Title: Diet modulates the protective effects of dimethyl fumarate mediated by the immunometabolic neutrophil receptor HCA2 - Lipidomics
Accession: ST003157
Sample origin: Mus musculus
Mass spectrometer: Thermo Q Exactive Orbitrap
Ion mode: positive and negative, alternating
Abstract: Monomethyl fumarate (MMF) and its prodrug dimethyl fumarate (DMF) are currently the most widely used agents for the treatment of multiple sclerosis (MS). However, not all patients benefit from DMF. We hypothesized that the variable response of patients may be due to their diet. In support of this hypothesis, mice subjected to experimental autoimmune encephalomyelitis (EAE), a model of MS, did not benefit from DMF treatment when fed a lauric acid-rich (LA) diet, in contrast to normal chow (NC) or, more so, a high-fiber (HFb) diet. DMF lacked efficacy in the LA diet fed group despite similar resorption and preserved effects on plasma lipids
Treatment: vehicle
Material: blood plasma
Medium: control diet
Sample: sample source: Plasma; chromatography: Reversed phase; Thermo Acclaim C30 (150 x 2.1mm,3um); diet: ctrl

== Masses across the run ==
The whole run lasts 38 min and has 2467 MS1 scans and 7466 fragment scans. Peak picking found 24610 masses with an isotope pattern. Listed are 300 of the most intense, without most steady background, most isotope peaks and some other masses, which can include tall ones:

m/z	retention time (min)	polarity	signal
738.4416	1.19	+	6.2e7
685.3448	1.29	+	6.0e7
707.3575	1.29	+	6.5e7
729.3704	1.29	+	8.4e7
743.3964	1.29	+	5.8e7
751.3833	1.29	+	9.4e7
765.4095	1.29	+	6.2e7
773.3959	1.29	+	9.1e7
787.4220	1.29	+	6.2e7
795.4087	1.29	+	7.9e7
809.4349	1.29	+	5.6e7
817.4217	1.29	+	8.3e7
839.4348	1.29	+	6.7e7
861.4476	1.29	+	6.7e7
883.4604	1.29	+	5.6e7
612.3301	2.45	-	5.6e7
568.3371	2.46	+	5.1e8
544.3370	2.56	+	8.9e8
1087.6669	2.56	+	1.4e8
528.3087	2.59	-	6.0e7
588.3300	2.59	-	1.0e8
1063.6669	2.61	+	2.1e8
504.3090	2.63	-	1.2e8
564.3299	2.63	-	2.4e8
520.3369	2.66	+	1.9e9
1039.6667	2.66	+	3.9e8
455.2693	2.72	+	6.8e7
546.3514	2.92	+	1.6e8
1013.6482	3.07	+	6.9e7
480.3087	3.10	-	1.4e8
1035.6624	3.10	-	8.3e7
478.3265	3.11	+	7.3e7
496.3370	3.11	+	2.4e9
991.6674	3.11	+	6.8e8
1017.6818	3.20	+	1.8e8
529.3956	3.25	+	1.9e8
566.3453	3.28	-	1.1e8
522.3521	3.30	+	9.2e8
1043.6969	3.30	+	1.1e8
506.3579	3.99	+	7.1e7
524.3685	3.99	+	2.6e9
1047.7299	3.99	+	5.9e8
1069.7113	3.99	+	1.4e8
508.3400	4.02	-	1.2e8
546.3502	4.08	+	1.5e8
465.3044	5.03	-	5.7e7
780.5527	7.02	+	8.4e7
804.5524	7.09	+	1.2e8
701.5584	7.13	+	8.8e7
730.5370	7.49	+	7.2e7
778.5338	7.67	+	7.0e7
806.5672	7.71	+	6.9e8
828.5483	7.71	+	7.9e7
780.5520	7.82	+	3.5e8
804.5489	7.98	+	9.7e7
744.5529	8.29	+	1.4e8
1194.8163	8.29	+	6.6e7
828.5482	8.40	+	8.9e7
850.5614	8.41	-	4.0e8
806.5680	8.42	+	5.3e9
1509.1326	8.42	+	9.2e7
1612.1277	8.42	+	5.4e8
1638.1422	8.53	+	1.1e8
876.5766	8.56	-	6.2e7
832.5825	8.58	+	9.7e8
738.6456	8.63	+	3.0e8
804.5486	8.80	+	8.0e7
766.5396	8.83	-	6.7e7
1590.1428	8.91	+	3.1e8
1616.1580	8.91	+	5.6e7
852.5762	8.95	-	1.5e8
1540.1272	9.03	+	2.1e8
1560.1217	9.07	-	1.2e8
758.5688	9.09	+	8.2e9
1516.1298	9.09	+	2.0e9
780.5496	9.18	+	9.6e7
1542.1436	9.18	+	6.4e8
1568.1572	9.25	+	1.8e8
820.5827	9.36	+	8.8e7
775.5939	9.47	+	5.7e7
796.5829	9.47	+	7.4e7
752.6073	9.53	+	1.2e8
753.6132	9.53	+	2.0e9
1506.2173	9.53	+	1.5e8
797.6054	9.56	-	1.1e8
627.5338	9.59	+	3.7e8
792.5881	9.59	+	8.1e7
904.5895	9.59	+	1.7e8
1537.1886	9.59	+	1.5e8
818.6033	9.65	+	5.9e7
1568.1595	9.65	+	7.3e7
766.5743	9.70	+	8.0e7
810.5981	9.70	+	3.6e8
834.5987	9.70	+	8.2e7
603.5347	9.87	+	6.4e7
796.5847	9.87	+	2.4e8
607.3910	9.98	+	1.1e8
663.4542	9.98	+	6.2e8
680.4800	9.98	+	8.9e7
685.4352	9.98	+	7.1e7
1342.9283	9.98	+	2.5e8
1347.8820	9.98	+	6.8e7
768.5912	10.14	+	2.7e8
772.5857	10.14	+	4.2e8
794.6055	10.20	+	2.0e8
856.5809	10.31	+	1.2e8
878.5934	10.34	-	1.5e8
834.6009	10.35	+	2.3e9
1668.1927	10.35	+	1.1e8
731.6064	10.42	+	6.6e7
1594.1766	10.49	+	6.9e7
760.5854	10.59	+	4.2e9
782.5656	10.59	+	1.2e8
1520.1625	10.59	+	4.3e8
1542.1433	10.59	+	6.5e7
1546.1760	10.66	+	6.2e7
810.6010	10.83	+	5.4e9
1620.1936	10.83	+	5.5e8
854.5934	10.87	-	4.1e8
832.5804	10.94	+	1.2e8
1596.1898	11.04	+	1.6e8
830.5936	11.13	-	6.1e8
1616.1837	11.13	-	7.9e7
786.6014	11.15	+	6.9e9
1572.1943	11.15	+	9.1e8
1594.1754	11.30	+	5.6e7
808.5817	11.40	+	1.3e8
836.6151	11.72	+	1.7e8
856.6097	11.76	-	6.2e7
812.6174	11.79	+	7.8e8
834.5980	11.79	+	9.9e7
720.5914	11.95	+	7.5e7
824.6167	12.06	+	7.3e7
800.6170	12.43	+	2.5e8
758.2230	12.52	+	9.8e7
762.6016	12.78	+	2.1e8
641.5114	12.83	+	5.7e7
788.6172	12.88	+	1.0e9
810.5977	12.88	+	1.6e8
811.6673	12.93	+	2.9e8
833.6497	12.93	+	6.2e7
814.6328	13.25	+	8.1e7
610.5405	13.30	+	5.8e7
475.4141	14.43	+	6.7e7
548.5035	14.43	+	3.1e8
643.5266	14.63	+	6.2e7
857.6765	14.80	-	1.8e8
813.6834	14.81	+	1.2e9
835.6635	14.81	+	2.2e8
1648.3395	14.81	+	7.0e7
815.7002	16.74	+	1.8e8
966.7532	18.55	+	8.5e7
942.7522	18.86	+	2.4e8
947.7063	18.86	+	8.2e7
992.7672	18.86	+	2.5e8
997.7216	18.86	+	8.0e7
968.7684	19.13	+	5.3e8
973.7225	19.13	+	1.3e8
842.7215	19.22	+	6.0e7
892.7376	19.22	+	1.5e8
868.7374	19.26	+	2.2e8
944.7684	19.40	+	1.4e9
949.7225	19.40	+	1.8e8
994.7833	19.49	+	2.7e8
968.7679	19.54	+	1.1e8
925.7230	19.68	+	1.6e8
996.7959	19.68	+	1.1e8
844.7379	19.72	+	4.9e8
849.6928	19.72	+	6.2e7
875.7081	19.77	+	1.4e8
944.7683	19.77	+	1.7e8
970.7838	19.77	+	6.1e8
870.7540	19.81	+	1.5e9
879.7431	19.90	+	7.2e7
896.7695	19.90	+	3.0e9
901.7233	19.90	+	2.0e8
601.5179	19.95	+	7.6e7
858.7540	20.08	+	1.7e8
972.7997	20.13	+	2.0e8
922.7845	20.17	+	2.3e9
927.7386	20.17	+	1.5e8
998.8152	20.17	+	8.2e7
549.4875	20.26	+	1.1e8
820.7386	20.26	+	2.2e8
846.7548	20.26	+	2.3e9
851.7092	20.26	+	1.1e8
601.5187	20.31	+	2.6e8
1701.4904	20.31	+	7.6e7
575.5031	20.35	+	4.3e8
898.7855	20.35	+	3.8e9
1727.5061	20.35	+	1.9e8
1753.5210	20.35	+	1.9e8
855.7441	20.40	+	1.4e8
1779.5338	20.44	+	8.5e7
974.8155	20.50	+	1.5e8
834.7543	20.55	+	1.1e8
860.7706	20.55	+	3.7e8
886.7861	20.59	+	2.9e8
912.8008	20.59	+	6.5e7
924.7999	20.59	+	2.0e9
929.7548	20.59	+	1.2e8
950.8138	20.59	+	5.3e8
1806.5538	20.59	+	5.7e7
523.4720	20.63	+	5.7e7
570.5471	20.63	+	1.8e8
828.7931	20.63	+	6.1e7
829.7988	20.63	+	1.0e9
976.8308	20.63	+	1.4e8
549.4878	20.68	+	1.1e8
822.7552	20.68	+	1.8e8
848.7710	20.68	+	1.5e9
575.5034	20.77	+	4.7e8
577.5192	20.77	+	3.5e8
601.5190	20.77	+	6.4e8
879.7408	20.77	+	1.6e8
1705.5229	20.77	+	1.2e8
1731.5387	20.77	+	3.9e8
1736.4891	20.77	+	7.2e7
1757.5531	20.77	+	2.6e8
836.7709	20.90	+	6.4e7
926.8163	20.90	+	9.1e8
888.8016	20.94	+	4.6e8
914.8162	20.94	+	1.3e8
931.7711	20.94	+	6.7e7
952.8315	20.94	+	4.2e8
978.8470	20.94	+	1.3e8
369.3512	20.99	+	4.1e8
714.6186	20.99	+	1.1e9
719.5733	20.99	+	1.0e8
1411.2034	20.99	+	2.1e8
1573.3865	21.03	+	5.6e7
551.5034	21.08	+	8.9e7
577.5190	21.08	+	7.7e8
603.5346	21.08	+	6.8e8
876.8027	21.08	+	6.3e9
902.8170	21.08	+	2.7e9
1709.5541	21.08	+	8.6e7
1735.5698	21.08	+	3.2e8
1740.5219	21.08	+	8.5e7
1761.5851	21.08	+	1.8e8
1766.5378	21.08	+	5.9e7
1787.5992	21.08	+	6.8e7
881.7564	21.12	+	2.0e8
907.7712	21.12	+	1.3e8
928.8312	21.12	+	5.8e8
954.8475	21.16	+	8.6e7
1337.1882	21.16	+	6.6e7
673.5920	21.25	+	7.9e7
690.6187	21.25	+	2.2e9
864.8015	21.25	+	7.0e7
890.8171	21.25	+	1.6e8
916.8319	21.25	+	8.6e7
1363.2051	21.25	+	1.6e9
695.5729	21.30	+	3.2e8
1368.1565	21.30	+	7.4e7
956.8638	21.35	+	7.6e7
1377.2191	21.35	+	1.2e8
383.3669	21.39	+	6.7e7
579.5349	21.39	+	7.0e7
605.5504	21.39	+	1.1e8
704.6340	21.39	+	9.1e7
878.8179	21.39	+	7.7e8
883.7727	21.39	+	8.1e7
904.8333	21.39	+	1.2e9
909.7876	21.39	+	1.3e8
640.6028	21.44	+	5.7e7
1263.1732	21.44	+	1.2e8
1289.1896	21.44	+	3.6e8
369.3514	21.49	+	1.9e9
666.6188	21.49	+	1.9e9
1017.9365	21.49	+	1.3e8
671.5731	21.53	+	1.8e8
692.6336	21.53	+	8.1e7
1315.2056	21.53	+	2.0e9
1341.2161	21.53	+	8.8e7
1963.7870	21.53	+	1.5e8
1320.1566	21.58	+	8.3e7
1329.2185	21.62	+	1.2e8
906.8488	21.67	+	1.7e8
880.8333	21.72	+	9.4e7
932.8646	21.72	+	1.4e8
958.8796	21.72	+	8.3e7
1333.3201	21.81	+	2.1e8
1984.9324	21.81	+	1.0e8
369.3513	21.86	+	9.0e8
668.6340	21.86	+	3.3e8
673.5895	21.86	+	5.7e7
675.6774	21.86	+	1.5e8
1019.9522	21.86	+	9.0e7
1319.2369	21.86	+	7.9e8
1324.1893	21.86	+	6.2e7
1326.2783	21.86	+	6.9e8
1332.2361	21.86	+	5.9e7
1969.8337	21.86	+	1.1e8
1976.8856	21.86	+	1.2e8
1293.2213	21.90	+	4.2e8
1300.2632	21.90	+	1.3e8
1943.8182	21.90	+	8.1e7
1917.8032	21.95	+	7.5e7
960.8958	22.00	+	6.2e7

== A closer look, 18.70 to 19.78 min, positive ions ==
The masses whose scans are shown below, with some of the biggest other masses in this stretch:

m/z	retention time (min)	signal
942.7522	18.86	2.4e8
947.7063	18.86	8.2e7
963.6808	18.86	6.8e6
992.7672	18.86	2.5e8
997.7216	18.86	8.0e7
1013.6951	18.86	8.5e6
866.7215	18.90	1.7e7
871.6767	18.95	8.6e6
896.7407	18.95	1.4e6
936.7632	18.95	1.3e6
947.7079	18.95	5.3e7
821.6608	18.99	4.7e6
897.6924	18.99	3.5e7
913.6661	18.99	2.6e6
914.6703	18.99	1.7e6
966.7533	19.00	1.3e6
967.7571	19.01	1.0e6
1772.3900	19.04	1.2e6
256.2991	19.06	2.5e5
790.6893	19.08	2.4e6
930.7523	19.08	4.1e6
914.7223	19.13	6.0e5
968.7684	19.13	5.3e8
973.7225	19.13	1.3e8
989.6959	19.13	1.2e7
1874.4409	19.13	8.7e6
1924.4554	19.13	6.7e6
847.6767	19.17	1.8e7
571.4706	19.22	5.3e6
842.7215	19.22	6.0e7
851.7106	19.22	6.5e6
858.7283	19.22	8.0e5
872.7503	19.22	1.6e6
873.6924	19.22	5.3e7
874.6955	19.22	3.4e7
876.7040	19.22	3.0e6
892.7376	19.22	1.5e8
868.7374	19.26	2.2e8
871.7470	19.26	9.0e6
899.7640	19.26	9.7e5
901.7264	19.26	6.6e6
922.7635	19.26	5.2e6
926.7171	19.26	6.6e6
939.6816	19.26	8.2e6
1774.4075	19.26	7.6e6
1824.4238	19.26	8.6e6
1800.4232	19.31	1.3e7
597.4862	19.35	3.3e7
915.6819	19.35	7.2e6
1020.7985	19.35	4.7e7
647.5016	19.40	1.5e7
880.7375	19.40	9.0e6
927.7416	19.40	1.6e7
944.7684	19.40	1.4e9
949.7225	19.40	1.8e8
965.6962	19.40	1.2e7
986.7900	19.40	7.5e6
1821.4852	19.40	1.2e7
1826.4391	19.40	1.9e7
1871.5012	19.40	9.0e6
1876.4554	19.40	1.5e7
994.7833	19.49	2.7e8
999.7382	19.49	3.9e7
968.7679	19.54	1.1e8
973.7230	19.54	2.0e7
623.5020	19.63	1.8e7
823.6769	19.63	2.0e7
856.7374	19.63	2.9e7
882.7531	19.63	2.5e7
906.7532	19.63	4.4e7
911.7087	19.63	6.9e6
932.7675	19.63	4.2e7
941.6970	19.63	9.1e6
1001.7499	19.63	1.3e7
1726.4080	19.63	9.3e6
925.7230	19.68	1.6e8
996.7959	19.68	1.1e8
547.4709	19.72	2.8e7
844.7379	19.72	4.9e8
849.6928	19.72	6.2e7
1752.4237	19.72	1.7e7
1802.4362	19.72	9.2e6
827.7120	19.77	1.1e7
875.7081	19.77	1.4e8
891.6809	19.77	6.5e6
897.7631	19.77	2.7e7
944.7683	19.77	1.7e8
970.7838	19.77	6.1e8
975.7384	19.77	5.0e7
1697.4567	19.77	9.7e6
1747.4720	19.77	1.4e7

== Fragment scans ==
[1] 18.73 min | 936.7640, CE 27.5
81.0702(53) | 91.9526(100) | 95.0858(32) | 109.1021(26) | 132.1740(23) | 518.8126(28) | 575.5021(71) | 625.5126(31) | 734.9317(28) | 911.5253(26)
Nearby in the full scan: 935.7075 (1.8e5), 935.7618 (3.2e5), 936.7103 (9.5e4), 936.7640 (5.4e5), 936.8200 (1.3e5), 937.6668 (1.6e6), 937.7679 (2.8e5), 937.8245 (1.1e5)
Composition C57H103NNaO7+; not identified further. This ion alone may not settle the call. Some main peaks are unassigned, so the spectrum may be mixed.

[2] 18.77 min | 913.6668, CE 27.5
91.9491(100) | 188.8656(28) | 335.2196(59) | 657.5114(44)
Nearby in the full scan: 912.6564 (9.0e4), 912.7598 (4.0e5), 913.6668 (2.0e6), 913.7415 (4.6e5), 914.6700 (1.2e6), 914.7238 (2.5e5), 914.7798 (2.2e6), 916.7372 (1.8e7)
Composition C57H94KO6+; not identified further. This ion alone may not settle the call.

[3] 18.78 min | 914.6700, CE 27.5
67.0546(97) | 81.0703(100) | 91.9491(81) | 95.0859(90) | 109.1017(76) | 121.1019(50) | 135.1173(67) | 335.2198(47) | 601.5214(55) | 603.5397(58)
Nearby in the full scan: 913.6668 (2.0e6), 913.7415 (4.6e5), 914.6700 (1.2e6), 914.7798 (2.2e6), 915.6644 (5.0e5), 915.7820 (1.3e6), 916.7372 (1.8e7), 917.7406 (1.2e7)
Small ions: 135.1173 C10H15+, 121.1019 C9H13+, 109.1017 C8H13+, 95.0859 C7H11+, 81.0703 C6H9+, 67.0546 C5H7+. The spectrum may be mixed.

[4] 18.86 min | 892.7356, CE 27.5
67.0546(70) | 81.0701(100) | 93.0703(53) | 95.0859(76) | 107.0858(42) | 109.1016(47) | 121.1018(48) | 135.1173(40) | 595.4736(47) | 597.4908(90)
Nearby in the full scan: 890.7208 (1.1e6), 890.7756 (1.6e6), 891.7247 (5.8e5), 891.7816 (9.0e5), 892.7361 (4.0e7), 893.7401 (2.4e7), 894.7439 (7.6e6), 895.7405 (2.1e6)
Composition C57H98NO6+; not identified further. Estimated probability 1.00. Likely class: Glycerolipids.
Assigned peaks:
- m/z 597.4908 C39H65O4+
- m/z 595.4736 C39H63O4+
- m/z 135.1173 C10H15+
- m/z 121.1018 C9H13+
- m/z 109.1016 C8H13+
- m/z 107.0858 C8H11+
- m/z 95.0859 C7H11+
- m/z 93.0703 C7H9+
- m/z 81.0701 C6H9+
- m/z 67.0546 C5H7+

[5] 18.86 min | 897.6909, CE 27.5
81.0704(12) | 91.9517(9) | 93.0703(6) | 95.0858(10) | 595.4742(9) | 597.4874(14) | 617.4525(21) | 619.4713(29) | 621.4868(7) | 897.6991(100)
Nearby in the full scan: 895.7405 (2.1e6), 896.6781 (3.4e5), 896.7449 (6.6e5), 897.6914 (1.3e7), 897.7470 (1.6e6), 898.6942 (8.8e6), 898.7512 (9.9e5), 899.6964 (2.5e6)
Likely formula C57H94O6 ([M+Na]+, ion C57H94NaO6+). Estimated probability 0.92. Likely class: Glycerolipids.
Assigned peaks:
- m/z 897.6991 precursor
- m/z 617.4525 C39H62NaO4+
- m/z 95.0858 C7H11+
- m/z 93.0703 C7H9+
- m/z 81.0704 C6H9+

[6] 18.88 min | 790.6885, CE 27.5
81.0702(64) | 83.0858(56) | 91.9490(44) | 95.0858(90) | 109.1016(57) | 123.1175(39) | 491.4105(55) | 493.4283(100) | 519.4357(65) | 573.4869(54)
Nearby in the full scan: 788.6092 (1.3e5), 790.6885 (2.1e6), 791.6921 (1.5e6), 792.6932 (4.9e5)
[M+NH4]+ of TG 46:3, C49H88O6 (rule-based lipid annotation).
Assigned peaks:
- m/z 573.4869 C37H65O4+
- m/z 493.4283 C31H57O4+
- m/z 491.4105 C31H55O4+
- m/z 123.1175 C9H15+
- m/z 109.1016 C8H13+
- m/z 95.0858 C7H11+
- m/z 83.0858 C6H11+
- m/z 81.0702 C6H9+

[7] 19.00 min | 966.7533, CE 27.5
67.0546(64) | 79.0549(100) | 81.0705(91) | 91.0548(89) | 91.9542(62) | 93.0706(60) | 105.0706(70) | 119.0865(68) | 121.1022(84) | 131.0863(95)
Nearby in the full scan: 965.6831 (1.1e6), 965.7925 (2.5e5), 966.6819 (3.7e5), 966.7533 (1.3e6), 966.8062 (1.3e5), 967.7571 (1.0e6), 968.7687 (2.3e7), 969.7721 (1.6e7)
Likely formula C63H96O6 ([M+NH4]+, ion C63H100NO6+). Estimated probability 0.92. Likely class: Glycerolipids.
Assigned peaks:
- m/z 131.0863 C10H11+
- m/z 121.1022 C9H13+
- m/z 119.0865 C9H11+
- m/z 105.0706 C8H9+
- m/z 93.0706 C7H9+
- m/z 91.0548 C7H7+
- m/z 81.0705 C6H9+
- m/z 79.0549 C6H7+
- m/z 67.0546 C5H7+

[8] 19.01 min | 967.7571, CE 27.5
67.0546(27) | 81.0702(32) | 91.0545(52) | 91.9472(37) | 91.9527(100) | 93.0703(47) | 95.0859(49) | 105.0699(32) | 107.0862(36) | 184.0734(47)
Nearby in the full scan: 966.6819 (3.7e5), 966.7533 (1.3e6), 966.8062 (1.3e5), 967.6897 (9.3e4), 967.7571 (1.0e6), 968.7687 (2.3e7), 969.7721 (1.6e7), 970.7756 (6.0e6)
Small ions: 107.0862 C8H11+, 105.0699 C8H9+, 95.0859 C7H11+, 93.0703 C7H9+, 91.0545 C7H7+, 81.0702 C6H9+, 67.0546 C5H7+.

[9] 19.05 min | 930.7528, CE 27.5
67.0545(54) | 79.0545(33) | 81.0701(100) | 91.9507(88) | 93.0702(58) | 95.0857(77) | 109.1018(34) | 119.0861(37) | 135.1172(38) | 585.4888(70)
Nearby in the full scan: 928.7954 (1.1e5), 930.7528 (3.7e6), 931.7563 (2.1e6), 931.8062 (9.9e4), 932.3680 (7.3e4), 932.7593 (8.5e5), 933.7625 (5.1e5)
Ion formula probably C60H100NO6+.
Assigned peaks:
- m/z 585.4888 C38H65O4+
- m/z 135.1172 C10H15+
- m/z 119.0861 C9H11+
- m/z 109.1018 C8H13+
- m/z 95.0857 C7H11+
- m/z 93.0702 C7H9+
- m/z 81.0701 C6H9+
- m/z 79.0545 C6H7+
- m/z 67.0545 C5H7+

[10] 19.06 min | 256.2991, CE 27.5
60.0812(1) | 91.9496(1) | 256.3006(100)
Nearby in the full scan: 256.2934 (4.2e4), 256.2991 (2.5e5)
Trimethyltetradecylammonium, CCCCCCCCCCCCCC[N+](C)(C)C or a close isomer (C17H38N, [M]+). Estimated probability 0.92. Likely class: Organonitrogen compounds.
Assigned peaks:
- m/z 256.3006 precursor
- m/z 60.0812 C3H10N+

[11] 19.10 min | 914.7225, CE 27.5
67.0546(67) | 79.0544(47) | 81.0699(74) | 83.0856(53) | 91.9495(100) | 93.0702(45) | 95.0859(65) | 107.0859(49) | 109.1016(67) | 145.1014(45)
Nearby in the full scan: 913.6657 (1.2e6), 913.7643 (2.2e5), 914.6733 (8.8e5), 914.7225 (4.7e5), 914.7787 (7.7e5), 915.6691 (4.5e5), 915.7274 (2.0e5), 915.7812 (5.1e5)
Ion formula probably C59H96NO6+. Estimated probability 0.76. The spectrum may be mixed.
Assigned peaks:
- m/z 145.1014 C11H13+
- m/z 109.1016 C8H13+
- m/z 107.0859 C8H11+
- m/z 95.0859 C7H11+
- m/z 93.0702 C7H9+
- m/z 83.0856 C6H11+
- m/z 81.0699 C6H9+
- m/z 79.0544 C6H7+
- m/z 67.0546 C5H7+

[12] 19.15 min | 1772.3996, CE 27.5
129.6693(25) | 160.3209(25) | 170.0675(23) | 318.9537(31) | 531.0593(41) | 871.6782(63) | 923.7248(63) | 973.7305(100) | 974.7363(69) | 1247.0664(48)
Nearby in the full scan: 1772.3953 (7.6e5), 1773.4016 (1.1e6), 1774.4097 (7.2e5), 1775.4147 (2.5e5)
Ion formula probably C114H188NaO12+. This ion alone may not settle the call. Some main peaks are unassigned, so the spectrum may be mixed.

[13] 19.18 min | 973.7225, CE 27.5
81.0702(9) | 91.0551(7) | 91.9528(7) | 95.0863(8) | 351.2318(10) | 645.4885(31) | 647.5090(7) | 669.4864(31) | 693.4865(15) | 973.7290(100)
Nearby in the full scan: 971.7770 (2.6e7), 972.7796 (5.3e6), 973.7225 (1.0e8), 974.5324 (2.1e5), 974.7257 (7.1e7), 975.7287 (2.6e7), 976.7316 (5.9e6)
Likely formula C63H98O6 ([M+Na]+, ion C63H98NaO6+). Estimated probability 0.94. Likely class: Glycerolipids.
Assigned peaks:
- m/z 973.7290 precursor
- m/z 647.5090 C43H67O4+
- m/z 95.0863 C7H11+
- m/z 91.0551 C7H7+
- m/z 81.0702 C6H9+

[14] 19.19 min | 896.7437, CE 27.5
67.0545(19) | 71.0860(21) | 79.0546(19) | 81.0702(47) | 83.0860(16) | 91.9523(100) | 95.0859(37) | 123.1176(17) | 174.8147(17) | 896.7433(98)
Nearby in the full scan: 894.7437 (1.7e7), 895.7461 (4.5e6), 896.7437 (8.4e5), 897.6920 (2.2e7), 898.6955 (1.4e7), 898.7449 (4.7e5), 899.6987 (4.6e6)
Small ions: 123.1176 C9H15+, 95.0859 C7H11+, 83.0860 C6H11+, 81.0702 C6H9+, 79.0546 C6H7+, 71.0860 C5H11+, 67.0545 C5H7+.

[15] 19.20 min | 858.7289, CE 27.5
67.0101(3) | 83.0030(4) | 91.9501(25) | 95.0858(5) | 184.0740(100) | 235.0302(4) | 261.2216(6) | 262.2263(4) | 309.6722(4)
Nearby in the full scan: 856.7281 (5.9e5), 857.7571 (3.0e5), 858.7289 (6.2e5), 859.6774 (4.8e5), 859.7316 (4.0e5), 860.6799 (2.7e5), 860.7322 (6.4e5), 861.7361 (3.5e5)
Lipid: PC O-42:1 (C50H100NO7P, [M+H]+). Sum composition; the individual chains are not resolved.
Assigned peaks:
- m/z 261.2216 C18H29O+
- m/z 184.0740 C5H15NO4P+
- m/z 95.0858 C7H11+

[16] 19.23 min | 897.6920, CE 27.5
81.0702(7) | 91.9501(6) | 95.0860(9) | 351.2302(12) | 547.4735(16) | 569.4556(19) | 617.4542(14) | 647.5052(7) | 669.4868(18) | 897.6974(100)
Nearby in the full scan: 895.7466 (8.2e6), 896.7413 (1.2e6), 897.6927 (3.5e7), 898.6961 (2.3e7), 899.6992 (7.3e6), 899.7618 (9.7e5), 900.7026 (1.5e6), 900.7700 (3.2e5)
Likely formula C57H94O6 ([M+Na]+, ion C57H94NaO6+). Estimated probability 0.94. Likely class: Glycerolipids.
Assigned peaks:
- m/z 897.6974 precursor
- m/z 669.4868 C43H66NaO4+
- m/z 351.2302 C22H32NaO2+
- m/z 95.0860 C7H11+
- m/z 81.0702 C6H9+

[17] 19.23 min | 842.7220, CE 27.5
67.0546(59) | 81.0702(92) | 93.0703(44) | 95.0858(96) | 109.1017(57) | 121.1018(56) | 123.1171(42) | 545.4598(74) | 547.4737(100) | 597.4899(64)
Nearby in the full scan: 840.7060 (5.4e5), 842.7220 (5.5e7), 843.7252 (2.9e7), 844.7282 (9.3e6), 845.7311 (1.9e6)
Lipid: TG 50:5 (C53H92O6, [M+NH4]+). Sum composition; the individual chains are not resolved.
Assigned peaks:
- m/z 597.4899 C39H65O4+
- m/z 547.4737 C35H63O4+
- m/z 545.4598 C35H61O4+
- m/z 123.1171 C9H15+
- m/z 121.1018 C9H13+
- m/z 109.1017 C8H13+
- m/z 95.0858 C7H11+
- m/z 93.0703 C7H9+
- m/z 81.0702 C6H9+
- m/z 67.0546 C5H7+

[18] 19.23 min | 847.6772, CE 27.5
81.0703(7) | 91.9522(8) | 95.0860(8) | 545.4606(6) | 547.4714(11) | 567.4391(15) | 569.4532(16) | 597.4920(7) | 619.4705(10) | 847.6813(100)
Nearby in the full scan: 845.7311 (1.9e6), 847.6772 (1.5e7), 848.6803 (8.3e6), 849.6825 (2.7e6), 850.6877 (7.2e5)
Appears at about the same time as scan 17, and together they fit one molecule, C53H92O6, as [M+NH4]+ there and [M+Na]+ here. The ion is then C53H92NaO6+.
Assigned peaks:
- m/z 847.6813 precursor
- m/z 619.4705 C39H64NaO4+
- m/z 597.4920 C39H65O4+
- m/z 569.4532 C35H62NaO4+
- m/z 545.4606 C35H61O4+
- m/z 95.0860 C7H11+
- m/z 81.0703 C6H9+

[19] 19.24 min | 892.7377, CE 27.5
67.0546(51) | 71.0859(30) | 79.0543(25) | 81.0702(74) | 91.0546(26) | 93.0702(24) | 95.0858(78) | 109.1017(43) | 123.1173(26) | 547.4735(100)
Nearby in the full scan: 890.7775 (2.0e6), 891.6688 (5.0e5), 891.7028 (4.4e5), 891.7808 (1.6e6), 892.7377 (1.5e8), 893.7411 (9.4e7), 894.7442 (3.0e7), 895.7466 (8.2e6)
Level 3: TG 54:8 | C57H94O6 | [M+NH4]+.
Assigned peaks:
- m/z 547.4735 C35H63O4+
- m/z 123.1173 C9H15+
- m/z 109.1017 C8H13+
- m/z 95.0858 C7H11+
- m/z 93.0702 C7H9+
- m/z 91.0546 C7H7+
- m/z 81.0702 C6H9+
- m/z 79.0543 C6H7+
- m/z 71.0859 C5H11+
- m/z 67.0546 C5H7+

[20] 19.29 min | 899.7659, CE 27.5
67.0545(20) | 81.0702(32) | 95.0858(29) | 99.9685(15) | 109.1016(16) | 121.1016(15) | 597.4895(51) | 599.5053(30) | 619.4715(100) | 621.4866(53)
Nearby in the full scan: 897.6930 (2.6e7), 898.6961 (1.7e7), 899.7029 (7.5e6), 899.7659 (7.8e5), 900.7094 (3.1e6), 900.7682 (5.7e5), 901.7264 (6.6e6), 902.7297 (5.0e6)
Small ions: 121.1016 C9H13+, 109.1016 C8H13+, 95.0858 C7H11+, 81.0702 C6H9+, 67.0545 C5H7+. The spectrum may be mixed.

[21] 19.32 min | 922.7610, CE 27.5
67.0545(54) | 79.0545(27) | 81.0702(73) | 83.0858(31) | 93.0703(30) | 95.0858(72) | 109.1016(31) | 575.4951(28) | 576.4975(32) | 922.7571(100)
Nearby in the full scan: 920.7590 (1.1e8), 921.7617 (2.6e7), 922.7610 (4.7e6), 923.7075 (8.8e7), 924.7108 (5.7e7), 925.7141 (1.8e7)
Small ions: 109.1016 C8H13+, 95.0858 C7H11+, 93.0703 C7H9+, 83.0858 C6H11+, 81.0702 C6H9+, 79.0545 C6H7+, 67.0545 C5H7+.

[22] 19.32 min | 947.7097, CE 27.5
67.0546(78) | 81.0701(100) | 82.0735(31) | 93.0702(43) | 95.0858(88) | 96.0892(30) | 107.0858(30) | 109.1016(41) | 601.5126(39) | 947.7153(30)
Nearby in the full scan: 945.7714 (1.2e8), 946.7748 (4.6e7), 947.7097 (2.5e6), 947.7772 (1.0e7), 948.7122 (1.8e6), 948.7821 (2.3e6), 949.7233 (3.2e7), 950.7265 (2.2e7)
Ion formula probably C61H96NaO6+. Estimated probability 0.54. The spectrum may be mixed.
Assigned peaks:
- m/z 947.7153 precursor
- m/z 109.1016 C8H13+
- m/z 107.0858 C8H11+
- m/z 95.0858 C7H11+
- m/z 93.0702 C7H9+
- m/z 81.0701 C6H9+
- m/z 67.0546 C5H7+

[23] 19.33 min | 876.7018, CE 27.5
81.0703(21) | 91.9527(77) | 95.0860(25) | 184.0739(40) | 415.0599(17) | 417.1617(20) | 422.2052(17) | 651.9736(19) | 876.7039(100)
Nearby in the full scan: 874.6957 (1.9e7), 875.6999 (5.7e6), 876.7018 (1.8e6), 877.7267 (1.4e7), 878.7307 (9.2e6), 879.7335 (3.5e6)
Small ions: 95.0860 C7H11+, 81.0703 C6H9+.

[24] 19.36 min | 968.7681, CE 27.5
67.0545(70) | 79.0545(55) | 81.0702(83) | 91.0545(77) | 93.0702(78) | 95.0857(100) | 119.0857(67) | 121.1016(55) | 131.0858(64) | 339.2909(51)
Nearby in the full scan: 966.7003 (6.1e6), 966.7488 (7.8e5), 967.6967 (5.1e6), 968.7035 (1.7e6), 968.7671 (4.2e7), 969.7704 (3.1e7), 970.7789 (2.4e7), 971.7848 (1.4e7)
Appears at about the same time as scan 13, and the two masses fit one molecule, C63H98O6, as [M+Na]+ there and [M+NH4]+ here. So this ion is probably C63H102NO6+.
Assigned peaks:
- m/z 339.2909 C21H39O3+
- m/z 131.0858 C10H11+
- m/z 121.1016 C9H13+
- m/z 119.0857 C9H11+
- m/z 95.0857 C7H11+
- m/z 93.0702 C7H9+
- m/z 91.0545 C7H7+
- m/z 81.0702 C6H9+
- m/z 79.0545 C6H7+
- m/z 67.0545 C5H7+

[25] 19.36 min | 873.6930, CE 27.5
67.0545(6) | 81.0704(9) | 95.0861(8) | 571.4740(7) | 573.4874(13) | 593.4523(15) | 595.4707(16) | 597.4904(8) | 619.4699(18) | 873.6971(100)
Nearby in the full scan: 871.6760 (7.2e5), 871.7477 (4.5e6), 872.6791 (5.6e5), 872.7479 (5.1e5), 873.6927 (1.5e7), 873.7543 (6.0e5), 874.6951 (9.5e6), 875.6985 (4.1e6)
Ion formula probably C55H94NaO6+.
Assigned peaks:
- m/z 873.6971 precursor
- m/z 593.4523 C37H62NaO4+
- m/z 95.0861 C7H11+
- m/z 81.0704 C6H9+
- m/z 67.0545 C5H7+

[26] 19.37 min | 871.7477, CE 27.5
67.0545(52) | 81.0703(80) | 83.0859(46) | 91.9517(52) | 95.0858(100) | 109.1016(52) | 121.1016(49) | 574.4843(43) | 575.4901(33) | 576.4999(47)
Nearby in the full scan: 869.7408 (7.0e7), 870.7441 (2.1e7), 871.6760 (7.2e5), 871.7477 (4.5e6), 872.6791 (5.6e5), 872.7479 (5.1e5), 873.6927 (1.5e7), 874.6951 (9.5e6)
Composition C54H99N2O6+; not identified further. This ion alone may not settle the call. Estimated probability 0.91.
Assigned peaks:
- m/z 576.4999 C36H66NO4+
- m/z 575.4901 C36H65NO4+•
- m/z 574.4843 C36H64NO4+
- m/z 121.1016 C9H13+
- m/z 109.1016 C8H13+
- m/z 95.0858 C7H11+
- m/z 83.0859 C6H11+
- m/z 81.0703 C6H9+
- m/z 67.0545 C5H7+

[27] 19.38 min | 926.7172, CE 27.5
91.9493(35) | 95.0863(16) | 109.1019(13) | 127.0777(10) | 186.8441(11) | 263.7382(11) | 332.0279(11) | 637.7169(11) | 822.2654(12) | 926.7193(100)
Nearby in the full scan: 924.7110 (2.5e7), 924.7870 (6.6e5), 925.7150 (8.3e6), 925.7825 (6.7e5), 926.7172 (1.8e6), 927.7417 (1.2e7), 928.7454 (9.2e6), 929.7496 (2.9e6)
Ion formula probably C51H102NNaO9P+. This ion alone may not settle the call.

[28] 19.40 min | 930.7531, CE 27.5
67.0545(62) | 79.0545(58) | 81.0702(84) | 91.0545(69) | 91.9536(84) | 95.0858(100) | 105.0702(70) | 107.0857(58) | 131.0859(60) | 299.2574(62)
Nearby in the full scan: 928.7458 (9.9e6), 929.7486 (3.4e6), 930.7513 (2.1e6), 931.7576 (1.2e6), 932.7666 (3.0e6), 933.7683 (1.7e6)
Composition C60H100NO6+; not identified further. Estimated probability 0.93. Likely class: Glycerolipids.
Assigned peaks:
- m/z 299.2574 C18H35O3+
- m/z 131.0859 C10H11+
- m/z 107.0857 C8H11+
- m/z 105.0702 C8H9+
- m/z 95.0858 C7H11+
- m/z 91.0545 C7H7+
- m/z 81.0702 C6H9+
- m/z 79.0545 C6H7+
- m/z 67.0545 C5H7+

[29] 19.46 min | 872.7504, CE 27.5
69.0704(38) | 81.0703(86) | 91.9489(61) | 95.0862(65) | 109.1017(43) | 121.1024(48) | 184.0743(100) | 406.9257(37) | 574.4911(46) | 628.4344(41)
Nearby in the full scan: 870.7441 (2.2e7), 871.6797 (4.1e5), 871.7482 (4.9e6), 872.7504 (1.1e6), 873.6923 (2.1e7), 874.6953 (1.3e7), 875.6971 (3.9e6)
[M+H]+ of PC O-43:1, C51H102NO7P (rule-based lipid annotation). Sum composition; the individual chains are not resolved.
Assigned peaks:
- m/z 184.0743 C5H15NO4P+
- m/z 121.1024 C9H13+
- m/z 109.1017 C8H13+
- m/z 95.0862 C7H11+
- m/z 81.0703 C6H9+
- m/z 69.0704 C5H9+

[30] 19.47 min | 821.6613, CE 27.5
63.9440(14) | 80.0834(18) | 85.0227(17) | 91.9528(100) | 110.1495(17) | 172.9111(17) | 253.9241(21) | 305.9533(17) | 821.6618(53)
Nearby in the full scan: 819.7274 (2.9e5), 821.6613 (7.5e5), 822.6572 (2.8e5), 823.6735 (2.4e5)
Ion formula probably C51H90NaO6+. A better scan would help confirm this. Some main peaks are unassigned, so the spectrum may be mixed.

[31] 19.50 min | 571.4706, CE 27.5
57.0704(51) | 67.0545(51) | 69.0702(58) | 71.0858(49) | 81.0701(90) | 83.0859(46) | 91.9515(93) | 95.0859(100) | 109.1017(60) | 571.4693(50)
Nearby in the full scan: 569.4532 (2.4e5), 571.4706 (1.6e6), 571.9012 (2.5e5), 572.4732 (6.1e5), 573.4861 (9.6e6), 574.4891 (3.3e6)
Composition C37H63O4+; not identified further. Estimated probability 0.99. Likely class: Glycerolipids.
Assigned peaks:
- m/z 571.4693 precursor
- m/z 109.1017 C8H13+
- m/z 95.0859 C7H11+
- m/z 83.0859 C6H11+
- m/z 81.0701 C6H9+
- m/z 71.0858 C5H11+
- m/z 69.0702 C5H9+
- m/z 67.0545 C5H7+
- m/z 57.0704 C4H9+

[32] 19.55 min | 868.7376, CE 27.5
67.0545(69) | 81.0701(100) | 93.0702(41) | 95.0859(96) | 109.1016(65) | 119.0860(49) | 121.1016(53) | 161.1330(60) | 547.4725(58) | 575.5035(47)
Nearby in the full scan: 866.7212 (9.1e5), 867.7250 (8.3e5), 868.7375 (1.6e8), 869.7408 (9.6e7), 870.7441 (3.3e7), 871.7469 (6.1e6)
Comes out with scan 25, and together they fit one molecule, C55H94O6, as [M+Na]+ there and [M+NH4]+ here. The ion is then C55H98NO6+.
Assigned peaks:
- m/z 575.5035 C37H67O4+
- m/z 547.4725 C35H63O4+
- m/z 161.1330 C12H17+
- m/z 121.1016 C9H13+
- m/z 119.0860 C9H11+
- m/z 109.1016 C8H13+
- m/z 95.0859 C7H11+
- m/z 93.0702 C7H9+
- m/z 81.0701 C6H9+
- m/z 67.0545 C5H7+

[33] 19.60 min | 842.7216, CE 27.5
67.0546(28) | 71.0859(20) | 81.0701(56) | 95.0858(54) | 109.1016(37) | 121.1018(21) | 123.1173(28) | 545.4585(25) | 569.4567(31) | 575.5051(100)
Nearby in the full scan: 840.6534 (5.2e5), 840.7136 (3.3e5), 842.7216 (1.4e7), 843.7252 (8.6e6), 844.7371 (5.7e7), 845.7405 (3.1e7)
triacylglycerol; TG 50:5; C53H92O6; [M+NH4]+.
Assigned peaks:
- m/z 575.5051 C37H67O4+
- m/z 569.4567 C37H61O4+
- m/z 545.4585 C35H61O4+
- m/z 123.1173 C9H15+
- m/z 121.1018 C9H13+
- m/z 109.1016 C8H13+
- m/z 95.0858 C7H11+
- m/z 81.0701 C6H9+
- m/z 71.0859 C5H11+
- m/z 67.0546 C5H7+

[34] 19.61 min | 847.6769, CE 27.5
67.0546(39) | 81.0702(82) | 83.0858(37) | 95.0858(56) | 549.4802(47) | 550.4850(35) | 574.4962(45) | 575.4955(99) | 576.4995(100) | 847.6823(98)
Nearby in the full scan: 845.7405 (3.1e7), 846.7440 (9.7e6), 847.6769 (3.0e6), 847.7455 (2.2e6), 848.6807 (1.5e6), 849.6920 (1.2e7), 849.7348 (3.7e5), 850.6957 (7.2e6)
This mass peaks at the same time as that of scan 17, and the two masses fit one molecule, C53H92O6, as [M+NH4]+ there and [M+Na]+ here. The ion is then C53H92NaO6+.
Assigned peaks:
- m/z 847.6823 precursor
- m/z 95.0858 C7H11+
- m/z 83.0858 C6H11+
- m/z 81.0702 C6H9+
- m/z 67.0546 C5H7+

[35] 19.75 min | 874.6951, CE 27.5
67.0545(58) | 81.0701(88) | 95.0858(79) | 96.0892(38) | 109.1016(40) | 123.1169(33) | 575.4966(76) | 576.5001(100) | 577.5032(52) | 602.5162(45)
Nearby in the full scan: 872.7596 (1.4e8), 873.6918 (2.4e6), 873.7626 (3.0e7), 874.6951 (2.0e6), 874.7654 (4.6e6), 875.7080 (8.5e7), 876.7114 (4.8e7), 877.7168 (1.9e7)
Ion formula probably C55H94NaO6+. What was isolated is the M+1 isotope of that ion. Estimated probability 0.83. The spectrum may be mixed.

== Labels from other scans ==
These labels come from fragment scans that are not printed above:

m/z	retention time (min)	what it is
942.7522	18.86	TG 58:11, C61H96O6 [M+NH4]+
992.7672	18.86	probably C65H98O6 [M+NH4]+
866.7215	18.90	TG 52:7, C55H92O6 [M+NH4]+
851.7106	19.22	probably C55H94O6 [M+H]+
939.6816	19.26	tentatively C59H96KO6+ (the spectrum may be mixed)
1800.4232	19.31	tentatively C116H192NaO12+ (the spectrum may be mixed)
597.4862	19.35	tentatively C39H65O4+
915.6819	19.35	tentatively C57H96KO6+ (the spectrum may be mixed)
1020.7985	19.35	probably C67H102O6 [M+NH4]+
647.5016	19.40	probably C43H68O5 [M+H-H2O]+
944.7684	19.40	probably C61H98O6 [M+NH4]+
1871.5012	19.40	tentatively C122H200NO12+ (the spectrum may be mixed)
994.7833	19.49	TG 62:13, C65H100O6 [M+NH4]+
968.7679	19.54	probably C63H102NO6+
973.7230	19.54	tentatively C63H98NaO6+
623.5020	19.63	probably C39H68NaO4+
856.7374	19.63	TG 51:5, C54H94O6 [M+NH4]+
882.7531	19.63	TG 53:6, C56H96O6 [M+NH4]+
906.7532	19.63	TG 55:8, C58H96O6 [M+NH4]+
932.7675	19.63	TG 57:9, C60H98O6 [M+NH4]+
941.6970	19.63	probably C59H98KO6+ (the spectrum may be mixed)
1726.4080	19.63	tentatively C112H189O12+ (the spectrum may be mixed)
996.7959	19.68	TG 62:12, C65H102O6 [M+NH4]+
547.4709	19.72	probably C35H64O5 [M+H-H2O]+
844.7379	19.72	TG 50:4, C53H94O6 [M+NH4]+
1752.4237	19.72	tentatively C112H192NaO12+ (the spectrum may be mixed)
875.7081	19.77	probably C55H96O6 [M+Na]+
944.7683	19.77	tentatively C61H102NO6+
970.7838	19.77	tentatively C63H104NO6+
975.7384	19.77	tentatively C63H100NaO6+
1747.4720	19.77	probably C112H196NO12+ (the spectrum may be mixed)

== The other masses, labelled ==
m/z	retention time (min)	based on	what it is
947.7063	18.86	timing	probably [M+Na]+ of the molecule that gives 942.7522 (TG 58:11)
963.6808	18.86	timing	probably [M+K]+ of the molecule that gives 942.7522 (TG 58:11)
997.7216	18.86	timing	probably [M+Na]+ of the molecule that gives 992.7672 (C65H98O6)
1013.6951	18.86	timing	probably [M+K]+ of the molecule that gives 992.7672 (C65H98O6)
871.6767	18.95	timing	probably [M+Na]+ of the molecule that gives 866.7215 (TG 52:7)
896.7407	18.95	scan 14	no label
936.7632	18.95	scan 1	probably C57H103NNaO7+ (the spectrum may be mixed)
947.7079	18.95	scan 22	tentatively C61H96NaO6+ (the spectrum may be mixed)
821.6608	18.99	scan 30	tentatively C51H90NaO6+ (the spectrum may be mixed)
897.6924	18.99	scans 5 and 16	probably C57H94O6 [M+Na]+
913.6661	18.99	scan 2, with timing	probably [M+K]+ of the molecule that gives 897.6924 (C57H94O6)
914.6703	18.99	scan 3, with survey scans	probably an isotope peak of 913.6661
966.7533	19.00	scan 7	probably C63H96O6 [M+NH4]+
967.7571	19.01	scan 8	no label
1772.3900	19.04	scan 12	tentatively C114H188NaO12+ (the spectrum may be mixed)
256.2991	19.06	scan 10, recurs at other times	Trimethyltetradecylammonium or an isomer, C17H38N [M]+, usually a lab contaminant (perhaps background, or a peak's tail)
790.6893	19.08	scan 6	TG 46:3, C49H88O6 [M+NH4]+
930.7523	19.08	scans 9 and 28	tentatively C60H100NO6+
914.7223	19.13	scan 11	tentatively C59H96NO6+ (the spectrum may be mixed)
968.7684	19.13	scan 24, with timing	probably [M+NH4]+ of the molecule that gives 973.7225 (C63H98O6)
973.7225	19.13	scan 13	probably C63H98O6 [M+Na]+
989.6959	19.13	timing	probably [M+K]+ of the molecule that gives 973.7225 (C63H98O6)
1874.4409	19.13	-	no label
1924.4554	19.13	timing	probably [2M+Na]+ of the molecule that gives 973.7225 (C63H98O6)
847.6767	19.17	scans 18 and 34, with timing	probably [M+Na]+ of the molecule that gives 842.7215 (TG 50:5)
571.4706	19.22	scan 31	C37H63O4+
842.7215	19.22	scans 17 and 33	TG 50:5, C53H92O6 [M+NH4]+
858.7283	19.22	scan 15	PC O-42:1, C50H100NO7P [M+H]+
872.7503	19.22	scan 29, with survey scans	probably an isotope peak of 871.7470, and not the ion that its scan alone suggests
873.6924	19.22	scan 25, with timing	probably [M+Na]+ of the molecule that gives 851.7106 (C55H94O6)
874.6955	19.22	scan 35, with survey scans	probably an isotope peak of 873.6924
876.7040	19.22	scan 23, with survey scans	probably an isotope peak of 873.6924
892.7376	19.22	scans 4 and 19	TG 54:8, C57H94O6 [M+NH4]+
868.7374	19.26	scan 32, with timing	probably [M+NH4]+ of the molecule that gives 851.7106 (C55H94O6)
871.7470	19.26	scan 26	probably C54H99N2O6+
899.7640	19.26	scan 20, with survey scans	probably an isotope peak of 894.7531
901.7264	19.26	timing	probably [M+H]+ of the molecule that gives 939.6816 (tentatively C59H96O6)
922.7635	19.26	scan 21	no label
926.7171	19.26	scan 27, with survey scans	probably an isotope peak of 923.7076, and not the ion that its scan alone suggests
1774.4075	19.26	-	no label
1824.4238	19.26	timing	probably [2M+Na]+ of the molecule that gives 939.6816 (tentatively C59H96O6)
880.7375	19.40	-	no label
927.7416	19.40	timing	probably [M+H]+ of the molecule that gives 944.7684 (C61H98O6)
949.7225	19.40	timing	probably [M+Na]+ of the molecule that gives 944.7684 (C61H98O6)
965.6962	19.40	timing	probably [M+K]+ of the molecule that gives 944.7684 (C61H98O6)
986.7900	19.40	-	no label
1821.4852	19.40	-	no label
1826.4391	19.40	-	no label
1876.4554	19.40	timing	probably [2M+Na]+ of the molecule that gives 944.7684 (C61H98O6)
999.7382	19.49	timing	probably [M+Na]+ of the molecule that gives 994.7833 (TG 62:13)
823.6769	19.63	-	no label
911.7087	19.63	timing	probably [M+Na]+ of the molecule that gives 906.7532 (TG 55:8)
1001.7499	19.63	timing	probably [M+Na]+ of the molecule that gives 996.7959 (TG 62:12)
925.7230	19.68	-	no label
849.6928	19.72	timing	probably [M+Na]+ of the molecule that gives 844.7379 (TG 50:4)
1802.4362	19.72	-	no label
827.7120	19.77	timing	probably [M+H]+ of the molecule that gives 844.7379 (TG 50:4)
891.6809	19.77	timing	probably [M+K]+ of the molecule that gives 875.7081 (C55H96O6)
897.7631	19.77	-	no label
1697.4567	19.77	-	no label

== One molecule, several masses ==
- At 18.86 min, 3 masses probably come from one molecule, TG 58:11 (C61H96O6): 942.7522 [M+NH4]+, 947.7063 [M+Na]+ and 963.6808 [M+K]+.
- At 18.86 min, 3 masses probably come from one molecule, C65H98O6: 992.7672 [M+NH4]+, 997.7216 [M+Na]+ and 1013.6951 [M+K]+.
- At 18.90 min, 2 masses probably come from one molecule, TG 52:7 (C55H92O6): 866.7215 [M+NH4]+ and 871.6767 [M+Na]+.
- At 18.99 min, 2 masses probably come from one molecule, C57H94O6: 897.6924 [M+Na]+ and 913.6661 [M+K]+.
- At 19.13 min, 4 masses probably come from one molecule, C63H98O6: 973.7225 [M+Na]+, 968.7684 [M+NH4]+, 989.6959 [M+K]+ and 1924.4554 [2M+Na]+.
- At 19.22 min, 2 masses probably come from one molecule, TG 50:5 (C53H92O6): 842.7215 [M+NH4]+ and 847.6767 [M+Na]+.
- At 19.22 min, 3 masses probably come from one molecule, C55H94O6: 851.7106 [M+H]+, 873.6924 [M+Na]+ and 868.7374 [M+NH4]+.
- At 19.26 min, 3 masses probably come from one molecule, C59H96O6: 939.6816 [M+K]+, 901.7264 [M+H]+ and 1824.4238 [2M+Na]+.
- At 19.40 min, 5 masses probably come from one molecule, C61H98O6: 944.7684 [M+NH4]+, 927.7416 [M+H]+, 949.7225 [M+Na]+, 965.6962 [M+K]+ and 1876.4554 [2M+Na]+.
- At 19.49 min, 2 masses probably come from one molecule, TG 62:13 (C65H100O6): 994.7833 [M+NH4]+ and 999.7382 [M+Na]+.
- At 19.63 min, 2 masses probably come from one molecule, TG 55:8 (C58H96O6): 906.7532 [M+NH4]+ and 911.7087 [M+Na]+.
- At 19.68 min, 2 masses probably come from one molecule, TG 62:12 (C65H102O6): 996.7959 [M+NH4]+ and 1001.7499 [M+Na]+.
- At 19.72 min, 3 masses probably come from one molecule, TG 50:4 (C53H94O6): 844.7379 [M+NH4]+, 827.7120 [M+H]+ and 849.6928 [M+Na]+.
- At 19.77 min, 2 masses probably come from one molecule, C55H96O6: 875.7081 [M+Na]+ and 891.6809 [M+K]+.